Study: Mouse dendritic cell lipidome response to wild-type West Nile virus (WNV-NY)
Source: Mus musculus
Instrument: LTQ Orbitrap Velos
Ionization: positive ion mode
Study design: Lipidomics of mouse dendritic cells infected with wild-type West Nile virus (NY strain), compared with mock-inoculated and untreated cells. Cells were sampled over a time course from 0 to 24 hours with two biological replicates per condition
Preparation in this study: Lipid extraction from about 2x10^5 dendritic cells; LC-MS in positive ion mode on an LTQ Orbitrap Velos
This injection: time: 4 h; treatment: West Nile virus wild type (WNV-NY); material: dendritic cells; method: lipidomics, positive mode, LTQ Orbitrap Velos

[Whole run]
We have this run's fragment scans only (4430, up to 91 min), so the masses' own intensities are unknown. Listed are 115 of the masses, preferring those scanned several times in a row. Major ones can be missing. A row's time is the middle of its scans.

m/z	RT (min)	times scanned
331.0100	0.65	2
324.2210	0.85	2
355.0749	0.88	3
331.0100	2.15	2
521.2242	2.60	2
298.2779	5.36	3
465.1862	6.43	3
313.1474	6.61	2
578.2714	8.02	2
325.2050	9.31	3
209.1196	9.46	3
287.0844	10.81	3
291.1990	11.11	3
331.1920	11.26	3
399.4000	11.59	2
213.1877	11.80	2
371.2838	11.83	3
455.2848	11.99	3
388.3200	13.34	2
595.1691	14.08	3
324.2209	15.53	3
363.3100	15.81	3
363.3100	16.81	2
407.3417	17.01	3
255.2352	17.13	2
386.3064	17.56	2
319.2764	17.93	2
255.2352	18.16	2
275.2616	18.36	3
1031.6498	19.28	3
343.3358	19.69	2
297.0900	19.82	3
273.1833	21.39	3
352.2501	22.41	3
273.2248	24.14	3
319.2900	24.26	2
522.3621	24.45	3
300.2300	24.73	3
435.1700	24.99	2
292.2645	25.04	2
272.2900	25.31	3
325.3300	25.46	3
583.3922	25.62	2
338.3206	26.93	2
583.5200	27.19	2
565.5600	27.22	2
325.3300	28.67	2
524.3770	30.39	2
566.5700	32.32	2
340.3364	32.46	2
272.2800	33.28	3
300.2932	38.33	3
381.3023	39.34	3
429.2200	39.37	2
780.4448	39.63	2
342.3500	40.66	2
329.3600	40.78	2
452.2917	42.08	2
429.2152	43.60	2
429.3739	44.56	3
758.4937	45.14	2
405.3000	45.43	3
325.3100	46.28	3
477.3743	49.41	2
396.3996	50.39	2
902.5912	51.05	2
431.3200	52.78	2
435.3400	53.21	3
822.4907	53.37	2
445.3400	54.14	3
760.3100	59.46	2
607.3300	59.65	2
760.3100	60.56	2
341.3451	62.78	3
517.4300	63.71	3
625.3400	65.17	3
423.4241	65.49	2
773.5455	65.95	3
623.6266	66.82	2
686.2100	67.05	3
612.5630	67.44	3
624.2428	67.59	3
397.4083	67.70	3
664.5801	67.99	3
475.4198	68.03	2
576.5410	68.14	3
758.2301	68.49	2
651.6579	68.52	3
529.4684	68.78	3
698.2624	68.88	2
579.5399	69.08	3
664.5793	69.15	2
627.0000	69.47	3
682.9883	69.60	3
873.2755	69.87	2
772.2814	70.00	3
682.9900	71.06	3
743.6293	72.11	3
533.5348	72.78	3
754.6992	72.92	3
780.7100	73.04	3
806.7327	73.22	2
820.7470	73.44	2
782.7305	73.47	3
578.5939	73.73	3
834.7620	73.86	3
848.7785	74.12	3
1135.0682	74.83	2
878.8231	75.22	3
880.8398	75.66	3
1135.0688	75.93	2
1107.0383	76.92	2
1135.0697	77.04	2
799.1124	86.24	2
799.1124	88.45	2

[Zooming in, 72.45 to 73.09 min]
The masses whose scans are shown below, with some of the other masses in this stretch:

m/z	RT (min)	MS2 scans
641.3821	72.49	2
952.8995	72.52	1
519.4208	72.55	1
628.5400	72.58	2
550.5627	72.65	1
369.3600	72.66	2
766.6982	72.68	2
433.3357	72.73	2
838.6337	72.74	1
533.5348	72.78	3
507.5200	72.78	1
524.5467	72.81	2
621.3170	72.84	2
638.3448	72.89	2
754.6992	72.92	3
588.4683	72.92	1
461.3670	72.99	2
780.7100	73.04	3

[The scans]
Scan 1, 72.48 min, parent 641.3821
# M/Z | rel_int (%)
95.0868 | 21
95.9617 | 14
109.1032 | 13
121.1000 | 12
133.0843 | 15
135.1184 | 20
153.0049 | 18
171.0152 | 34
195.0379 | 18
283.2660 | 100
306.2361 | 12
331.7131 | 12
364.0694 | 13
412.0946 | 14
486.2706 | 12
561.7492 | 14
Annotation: Small ions: 135.1184 C10H15+, 95.0868 C7H11+. No formula scored well. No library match.

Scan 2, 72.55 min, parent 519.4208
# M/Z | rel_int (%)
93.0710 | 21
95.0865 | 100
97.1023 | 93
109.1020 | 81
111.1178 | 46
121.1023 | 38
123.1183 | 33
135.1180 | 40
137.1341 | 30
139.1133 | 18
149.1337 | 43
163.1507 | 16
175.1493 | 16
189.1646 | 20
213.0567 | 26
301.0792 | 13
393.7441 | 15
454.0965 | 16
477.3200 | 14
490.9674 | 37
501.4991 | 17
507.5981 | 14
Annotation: Small ions: 149.1337 C11H17+, 139.1133 C9H15O+, 137.1341 C10H17+, 135.1180 C10H15+, 123.1183 C9H15+, 121.1023 C9H13+, 111.1178 C8H15+, 109.1020 C8H13+, 97.1023 C7H13+, 95.0865 C7H11+, 93.0710 C7H9+. No formula scored well. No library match.

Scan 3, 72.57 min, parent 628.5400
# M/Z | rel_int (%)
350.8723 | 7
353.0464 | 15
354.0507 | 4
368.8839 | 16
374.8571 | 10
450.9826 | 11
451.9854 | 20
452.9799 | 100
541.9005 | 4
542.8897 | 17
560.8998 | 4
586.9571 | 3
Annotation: Reads as inorganic or metal-containing ion.

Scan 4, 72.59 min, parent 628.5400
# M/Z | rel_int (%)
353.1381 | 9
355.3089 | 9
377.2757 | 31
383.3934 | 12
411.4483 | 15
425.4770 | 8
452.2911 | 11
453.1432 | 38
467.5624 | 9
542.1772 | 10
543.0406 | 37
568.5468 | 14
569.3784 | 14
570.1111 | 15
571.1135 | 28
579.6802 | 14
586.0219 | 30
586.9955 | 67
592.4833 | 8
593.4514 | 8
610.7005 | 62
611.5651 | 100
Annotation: Reads as inorganic or metal-containing ion. A better scan would help confirm this.

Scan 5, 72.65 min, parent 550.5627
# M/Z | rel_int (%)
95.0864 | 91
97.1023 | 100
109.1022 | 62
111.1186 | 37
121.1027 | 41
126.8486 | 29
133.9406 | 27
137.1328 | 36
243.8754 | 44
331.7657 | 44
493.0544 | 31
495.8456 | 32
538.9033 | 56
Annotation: Best ion formula, uncertain: C36H72NO2+. A better scan would help confirm this.
Possible structures for C36H68O2 [M+NH4]+ (probability): 1-O-(9Z)-octadecenyl (9Z)-octadecenoate, CCCCCCCCC=CCCCCCCCCOC(=O)CCCCCCCC=CCCCCCCCC, p=0.13; something else, p=0.87
Peak assignments: 95.0864 C7H11+; 97.1023 C7H13+; 109.1022 C8H13+; 111.1186 C8H15+; 121.1027 C9H13+

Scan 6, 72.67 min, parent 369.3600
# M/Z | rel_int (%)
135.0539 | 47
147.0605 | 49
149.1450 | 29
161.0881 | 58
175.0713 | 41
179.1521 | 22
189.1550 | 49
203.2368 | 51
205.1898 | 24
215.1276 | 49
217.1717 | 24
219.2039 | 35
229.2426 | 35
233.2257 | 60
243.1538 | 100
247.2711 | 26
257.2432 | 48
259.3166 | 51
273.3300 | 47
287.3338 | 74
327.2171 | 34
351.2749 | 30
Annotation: No formula scored well. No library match.

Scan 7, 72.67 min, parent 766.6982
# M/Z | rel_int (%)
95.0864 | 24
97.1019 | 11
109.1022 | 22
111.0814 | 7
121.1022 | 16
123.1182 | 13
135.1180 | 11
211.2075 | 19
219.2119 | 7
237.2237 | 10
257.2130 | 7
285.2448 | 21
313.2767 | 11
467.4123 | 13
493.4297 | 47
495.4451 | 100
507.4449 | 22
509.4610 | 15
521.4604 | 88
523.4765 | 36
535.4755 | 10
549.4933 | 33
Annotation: Lipid: TG 44:1 (C47H88O6, [M+NH4]+). Only the total of carbons and double bonds is known.
Peak assignments: 95.0864 C7H11+; 97.1019 C7H13+; 109.1022 C8H13+; 111.0814 C7H11O+; 121.1022 C9H13+; 123.1182 C9H15+; 135.1180 C10H15+; 211.2075 C14H27O+; 219.2119 C16H27+; 237.2237 C16H29O+; 257.2130 C15H29O3+; 285.2448 C17H33O3+; 313.2767 C19H37O3+; 467.4123 C29H55O4+; 493.4297 C31H57O4+; 495.4451 C31H59O4+; 507.4449 C32H59O4+; 509.4610 C32H61O4+; 521.4604 C33H61O4+; 523.4765 C33H63O4+; 535.4755 C34H63O4+; 549.4933 C35H65O4+

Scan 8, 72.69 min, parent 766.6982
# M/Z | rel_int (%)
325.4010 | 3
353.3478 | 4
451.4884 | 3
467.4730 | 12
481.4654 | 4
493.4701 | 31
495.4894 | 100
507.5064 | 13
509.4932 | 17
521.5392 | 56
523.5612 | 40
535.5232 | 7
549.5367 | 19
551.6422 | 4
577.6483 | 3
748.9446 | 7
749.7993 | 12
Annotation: Ion formula C47H92NO6+; adduct and structure open. A better scan would help confirm this.

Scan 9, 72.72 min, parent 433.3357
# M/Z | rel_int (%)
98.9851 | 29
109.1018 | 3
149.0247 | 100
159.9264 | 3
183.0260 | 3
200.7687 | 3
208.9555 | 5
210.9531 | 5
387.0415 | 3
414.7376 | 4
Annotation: Best ion formula, uncertain: C27H45O4+.
Possible structures for C27H44O4 [M+H]+ (probability): 2-O-decyl 1-O-nonyl benzene-1,2-dicarboxylate, CCCCCCCCCCOC(=O)c1ccccc1C(=O)OCCCCCCCCC, p=0.16; something else, p=0.84
Peak assignments: 149.0247 C8H5O3+

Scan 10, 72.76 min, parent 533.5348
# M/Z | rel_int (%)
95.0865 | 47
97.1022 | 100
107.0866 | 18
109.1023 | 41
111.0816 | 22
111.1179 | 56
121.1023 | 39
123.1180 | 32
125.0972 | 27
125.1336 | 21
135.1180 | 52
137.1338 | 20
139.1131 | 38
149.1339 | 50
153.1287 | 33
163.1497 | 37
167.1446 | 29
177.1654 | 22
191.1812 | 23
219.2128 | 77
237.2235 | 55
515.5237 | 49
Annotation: Best ion formula, uncertain: C36H69O2+. Another ion of the same compound would help confirm this.
Peak assignments: 95.0865 C7H11+; 97.1022 C7H13+; 107.0866 C8H11+; 109.1023 C8H13+; 111.0816 C7H11O+; 111.1179 C8H15+; 121.1023 C9H13+; 123.1180 C9H15+; 125.0972 C8H13O+; 125.1336 C9H17+; 135.1180 C10H15+; 137.1338 C10H17+; 139.1131 C9H15O+; 149.1339 C11H17+; 153.1287 C10H17O+; 163.1497 C12H19+; 167.1446 C11H19O+; 177.1654 C13H21+; 191.1812 C14H23+; 219.2128 C16H27+; 237.2235 C16H29O+; 515.5237 C36H67O+ (loss of H2O)

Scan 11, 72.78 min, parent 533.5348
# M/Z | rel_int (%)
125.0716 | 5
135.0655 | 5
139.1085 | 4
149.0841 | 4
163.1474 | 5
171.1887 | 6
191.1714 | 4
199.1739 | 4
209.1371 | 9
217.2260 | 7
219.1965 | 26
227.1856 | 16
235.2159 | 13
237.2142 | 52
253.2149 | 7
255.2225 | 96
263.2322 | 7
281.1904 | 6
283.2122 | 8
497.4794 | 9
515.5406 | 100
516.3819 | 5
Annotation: Best ion formula, uncertain: C36H69O2+. A better scan would help confirm this. Much of the strong signal is not assigned to this ion.

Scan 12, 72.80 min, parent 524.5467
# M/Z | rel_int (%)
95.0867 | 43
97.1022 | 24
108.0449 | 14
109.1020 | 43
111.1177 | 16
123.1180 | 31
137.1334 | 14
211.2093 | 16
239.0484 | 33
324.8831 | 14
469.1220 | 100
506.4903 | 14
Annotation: Small ions: 137.1334 C10H17+, 123.1180 C9H15+, 111.1177 C8H15+, 109.1020 C8H13+, 97.1022 C7H13+, 95.0867 C7H11+. No formula scored well. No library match.

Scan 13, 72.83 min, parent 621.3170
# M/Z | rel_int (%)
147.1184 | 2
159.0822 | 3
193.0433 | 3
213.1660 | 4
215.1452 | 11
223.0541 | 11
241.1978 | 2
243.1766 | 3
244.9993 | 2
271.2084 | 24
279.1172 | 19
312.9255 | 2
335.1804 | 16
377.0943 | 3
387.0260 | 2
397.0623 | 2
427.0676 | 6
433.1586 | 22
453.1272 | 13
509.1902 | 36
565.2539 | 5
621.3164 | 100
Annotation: Likely formula C33H50O7P2 ([M+H]+, ion C33H51O7P2+). Likely class: Benzene and substituted derivatives.
Peak assignments: 147.1184 C11H15+; 159.0822 C11H11O+; 213.1660 C16H21+; 215.1452 C15H19O+; 223.0541 C11H12O3P+; 241.1978 C18H25+; 243.1766 C17H23O+; 244.9993 C5H11O7P2+; 271.2084 C19H27O+; 279.1172 C15H20O3P+; 335.1804 C19H28O3P+; 377.0943 C15H23O7P2+; 397.0623 C17H19O7P2+; 433.1586 C19H31O7P2+; 453.1272 C21H27O7P2+; 509.1902 C25H35O7P2+; 565.2539 C29H43O7P2+ (loss of C4H8); 621.3164 precursor

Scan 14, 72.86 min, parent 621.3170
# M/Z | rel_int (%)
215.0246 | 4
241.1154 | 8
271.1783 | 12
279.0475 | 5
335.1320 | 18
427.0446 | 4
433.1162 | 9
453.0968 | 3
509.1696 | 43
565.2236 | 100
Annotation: Ion formula C33H51O7P2+; adduct and structure open. A better scan would help confirm this. Much of the strong signal is not assigned to this ion.

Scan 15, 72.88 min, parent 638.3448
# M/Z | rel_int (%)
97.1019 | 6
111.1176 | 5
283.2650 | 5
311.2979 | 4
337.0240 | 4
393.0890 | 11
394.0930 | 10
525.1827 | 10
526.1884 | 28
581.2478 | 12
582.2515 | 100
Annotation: Small ions: 111.1176 C8H15+, 97.1019 C7H13+. No formula scored well. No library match.

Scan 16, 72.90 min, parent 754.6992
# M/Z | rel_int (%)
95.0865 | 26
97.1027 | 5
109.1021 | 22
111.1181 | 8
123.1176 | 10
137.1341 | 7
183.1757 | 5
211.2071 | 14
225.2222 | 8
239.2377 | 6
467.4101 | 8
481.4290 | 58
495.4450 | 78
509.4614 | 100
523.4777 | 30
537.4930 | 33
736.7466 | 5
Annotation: Level 3: TG 43:0 | C46H88O6 | [M+NH4]+. Only the total of carbons and double bonds is known.
Peak assignments: 95.0865 C7H11+; 97.1027 C7H13+; 109.1021 C8H13+; 111.1181 C8H15+; 123.1176 C9H15+; 137.1341 C10H17+; 183.1757 C12H23O+; 211.2071 C14H27O+; 481.4290 C30H57O4+; 495.4450 C31H59O4+; 509.4614 C32H61O4+; 523.4777 C33H63O4+; 537.4930 C34H65O4+

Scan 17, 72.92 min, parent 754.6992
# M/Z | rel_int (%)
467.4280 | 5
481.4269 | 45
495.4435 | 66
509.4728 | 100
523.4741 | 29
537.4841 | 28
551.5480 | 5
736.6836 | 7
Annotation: Level 3: TG 43:0 | C46H88O6 | [M+NH4]+. Only the total of carbons and double bonds is known.
Peak assignments: 495.4435 C31H59O4+; 551.5480 C36H71O3+

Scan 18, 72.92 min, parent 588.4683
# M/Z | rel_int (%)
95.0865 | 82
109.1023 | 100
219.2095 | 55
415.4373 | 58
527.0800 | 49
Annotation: Best ion formula, uncertain: C36H62NO5+.
Possible structures for C36H58O5 [M+NH4]+ (probability): CC(C)CCCC(C)C1CCC2C3C(=O)C=C4CC(OC(=O)CCCCCCCC(=O)O)CCC4(C)C3CCC12C, p=0.25; something else, p=0.75
Peak assignments: 95.0865 C7H11+; 109.1023 C8H13+

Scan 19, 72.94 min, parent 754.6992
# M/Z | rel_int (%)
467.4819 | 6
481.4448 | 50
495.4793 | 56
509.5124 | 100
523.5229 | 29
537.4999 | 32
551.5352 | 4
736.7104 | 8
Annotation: Best ion formula, uncertain: C46H92NO6+.

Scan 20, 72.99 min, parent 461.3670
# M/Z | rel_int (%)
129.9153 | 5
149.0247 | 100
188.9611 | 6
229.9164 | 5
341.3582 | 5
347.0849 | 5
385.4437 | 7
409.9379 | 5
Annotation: Best ion formula, uncertain: C29H49O4+. Likely class: Benzene and substituted derivatives.
Possible structures for C29H48O4 [M+H]+ (probability): 1-O-decyl 2-O-undecyl benzene-1,2-dicarboxylate, CCCCCCCCCCCOC(=O)c1ccccc1C(=O)OCCCCCCCCCC, p=0.17; 1-O-decyl 2-O-(9-methyldecyl) benzene-1,2-dicarboxylate, CCCCCCCCCCOC(=O)c1ccccc1C(=O)OCCCCCCCCC(C)C, p=0.06; CCCCCCCCCCCCCCOC(=O)c1ccccc1C(=O)OC(C)CCC(C)C, p=0.04; 2-O-(8-methylnonyl) 1-O-undecyl benzene-1,2-dicarboxylate, CCCCCCCCCCCOC(=O)c1ccccc1C(=O)OCCCCCCCC(C)C, p=0.04; 1-O-butyl 2-O-heptadecyl benzene-1,2-dicarboxylate, CCCCCCCCCCCCCCCCCOC(=O)c1ccccc1C(=O)OCCCC, p=0.03; something else, p=0.66
Peak assignments: 149.0247 C8H5O3+

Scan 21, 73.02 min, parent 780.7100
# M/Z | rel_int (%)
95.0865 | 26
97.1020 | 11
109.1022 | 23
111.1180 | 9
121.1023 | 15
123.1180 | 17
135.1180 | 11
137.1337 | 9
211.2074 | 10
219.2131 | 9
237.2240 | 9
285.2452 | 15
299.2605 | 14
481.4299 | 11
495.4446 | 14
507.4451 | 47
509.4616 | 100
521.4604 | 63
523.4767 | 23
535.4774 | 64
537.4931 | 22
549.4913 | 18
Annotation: Level 3: TG 45:1 | C48H90O6 | [M+NH4]+.
Peak assignments: 95.0865 C7H11+; 97.1020 C7H13+; 109.1022 C8H13+; 111.1180 C8H15+; 121.1023 C9H13+; 123.1180 C9H15+; 135.1180 C10H15+; 137.1337 C10H17+; 211.2074 C14H27O+; 219.2131 C16H27+; 237.2240 C16H29O+; 285.2452 C17H33O3+; 299.2605 C18H35O3+; 481.4299 C30H57O4+; 495.4446 C31H59O4+; 507.4451 C32H59O4+; 509.4616 C32H61O4+; 521.4604 C33H61O4+; 523.4767 C33H63O4+; 535.4774 C34H63O4+; 537.4931 C34H65O4+; 549.4913 C35H65O4+

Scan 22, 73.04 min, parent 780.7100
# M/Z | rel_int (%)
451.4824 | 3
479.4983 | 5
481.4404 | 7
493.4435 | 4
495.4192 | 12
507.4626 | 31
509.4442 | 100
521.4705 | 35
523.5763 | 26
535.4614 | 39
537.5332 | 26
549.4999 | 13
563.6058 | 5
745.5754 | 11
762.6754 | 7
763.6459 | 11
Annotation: Ion formula C48H94NO6+; adduct and structure open. A better scan would help confirm this.

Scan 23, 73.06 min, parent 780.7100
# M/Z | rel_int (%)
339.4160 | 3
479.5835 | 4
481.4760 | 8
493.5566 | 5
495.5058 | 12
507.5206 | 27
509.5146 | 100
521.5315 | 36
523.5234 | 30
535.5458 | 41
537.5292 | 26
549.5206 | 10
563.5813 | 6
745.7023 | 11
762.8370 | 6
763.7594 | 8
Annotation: Ion formula C48H94NO6+; adduct and structure open. A better scan would help confirm this.

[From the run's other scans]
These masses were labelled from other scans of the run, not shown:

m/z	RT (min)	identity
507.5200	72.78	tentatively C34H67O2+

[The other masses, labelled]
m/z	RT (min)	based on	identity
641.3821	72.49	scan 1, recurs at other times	unlabelled (perhaps background, or a peak's tail)
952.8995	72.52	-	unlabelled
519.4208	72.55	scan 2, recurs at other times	unlabelled (perhaps background, or a peak's tail)
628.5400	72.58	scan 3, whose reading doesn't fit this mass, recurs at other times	unlabelled (perhaps background, or a peak's tail)
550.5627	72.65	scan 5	tentatively C36H72NO2+
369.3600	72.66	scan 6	unlabelled
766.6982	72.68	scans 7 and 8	TG 44:1, C47H88O6 [M+NH4]+
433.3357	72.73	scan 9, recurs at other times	tentatively C27H45O4+ (perhaps background, or a peak's tail)
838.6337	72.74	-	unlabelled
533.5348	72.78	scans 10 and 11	tentatively C36H69O2+
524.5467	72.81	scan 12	unlabelled
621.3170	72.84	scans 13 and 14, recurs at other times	probably C33H50O7P2 [M+H]+ (perhaps background, or a peak's tail)
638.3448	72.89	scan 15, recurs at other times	unlabelled (perhaps background, or a peak's tail)
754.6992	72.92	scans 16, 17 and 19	TG 43:0, C46H88O6 [M+NH4]+
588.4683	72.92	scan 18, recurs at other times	tentatively C36H62NO5+ (perhaps background, or a peak's tail)
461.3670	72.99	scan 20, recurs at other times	tentatively C29H49O4+ (perhaps background, or a peak's tail)
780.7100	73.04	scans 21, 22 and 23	TG 45:1, C48H90O6 [M+NH4]+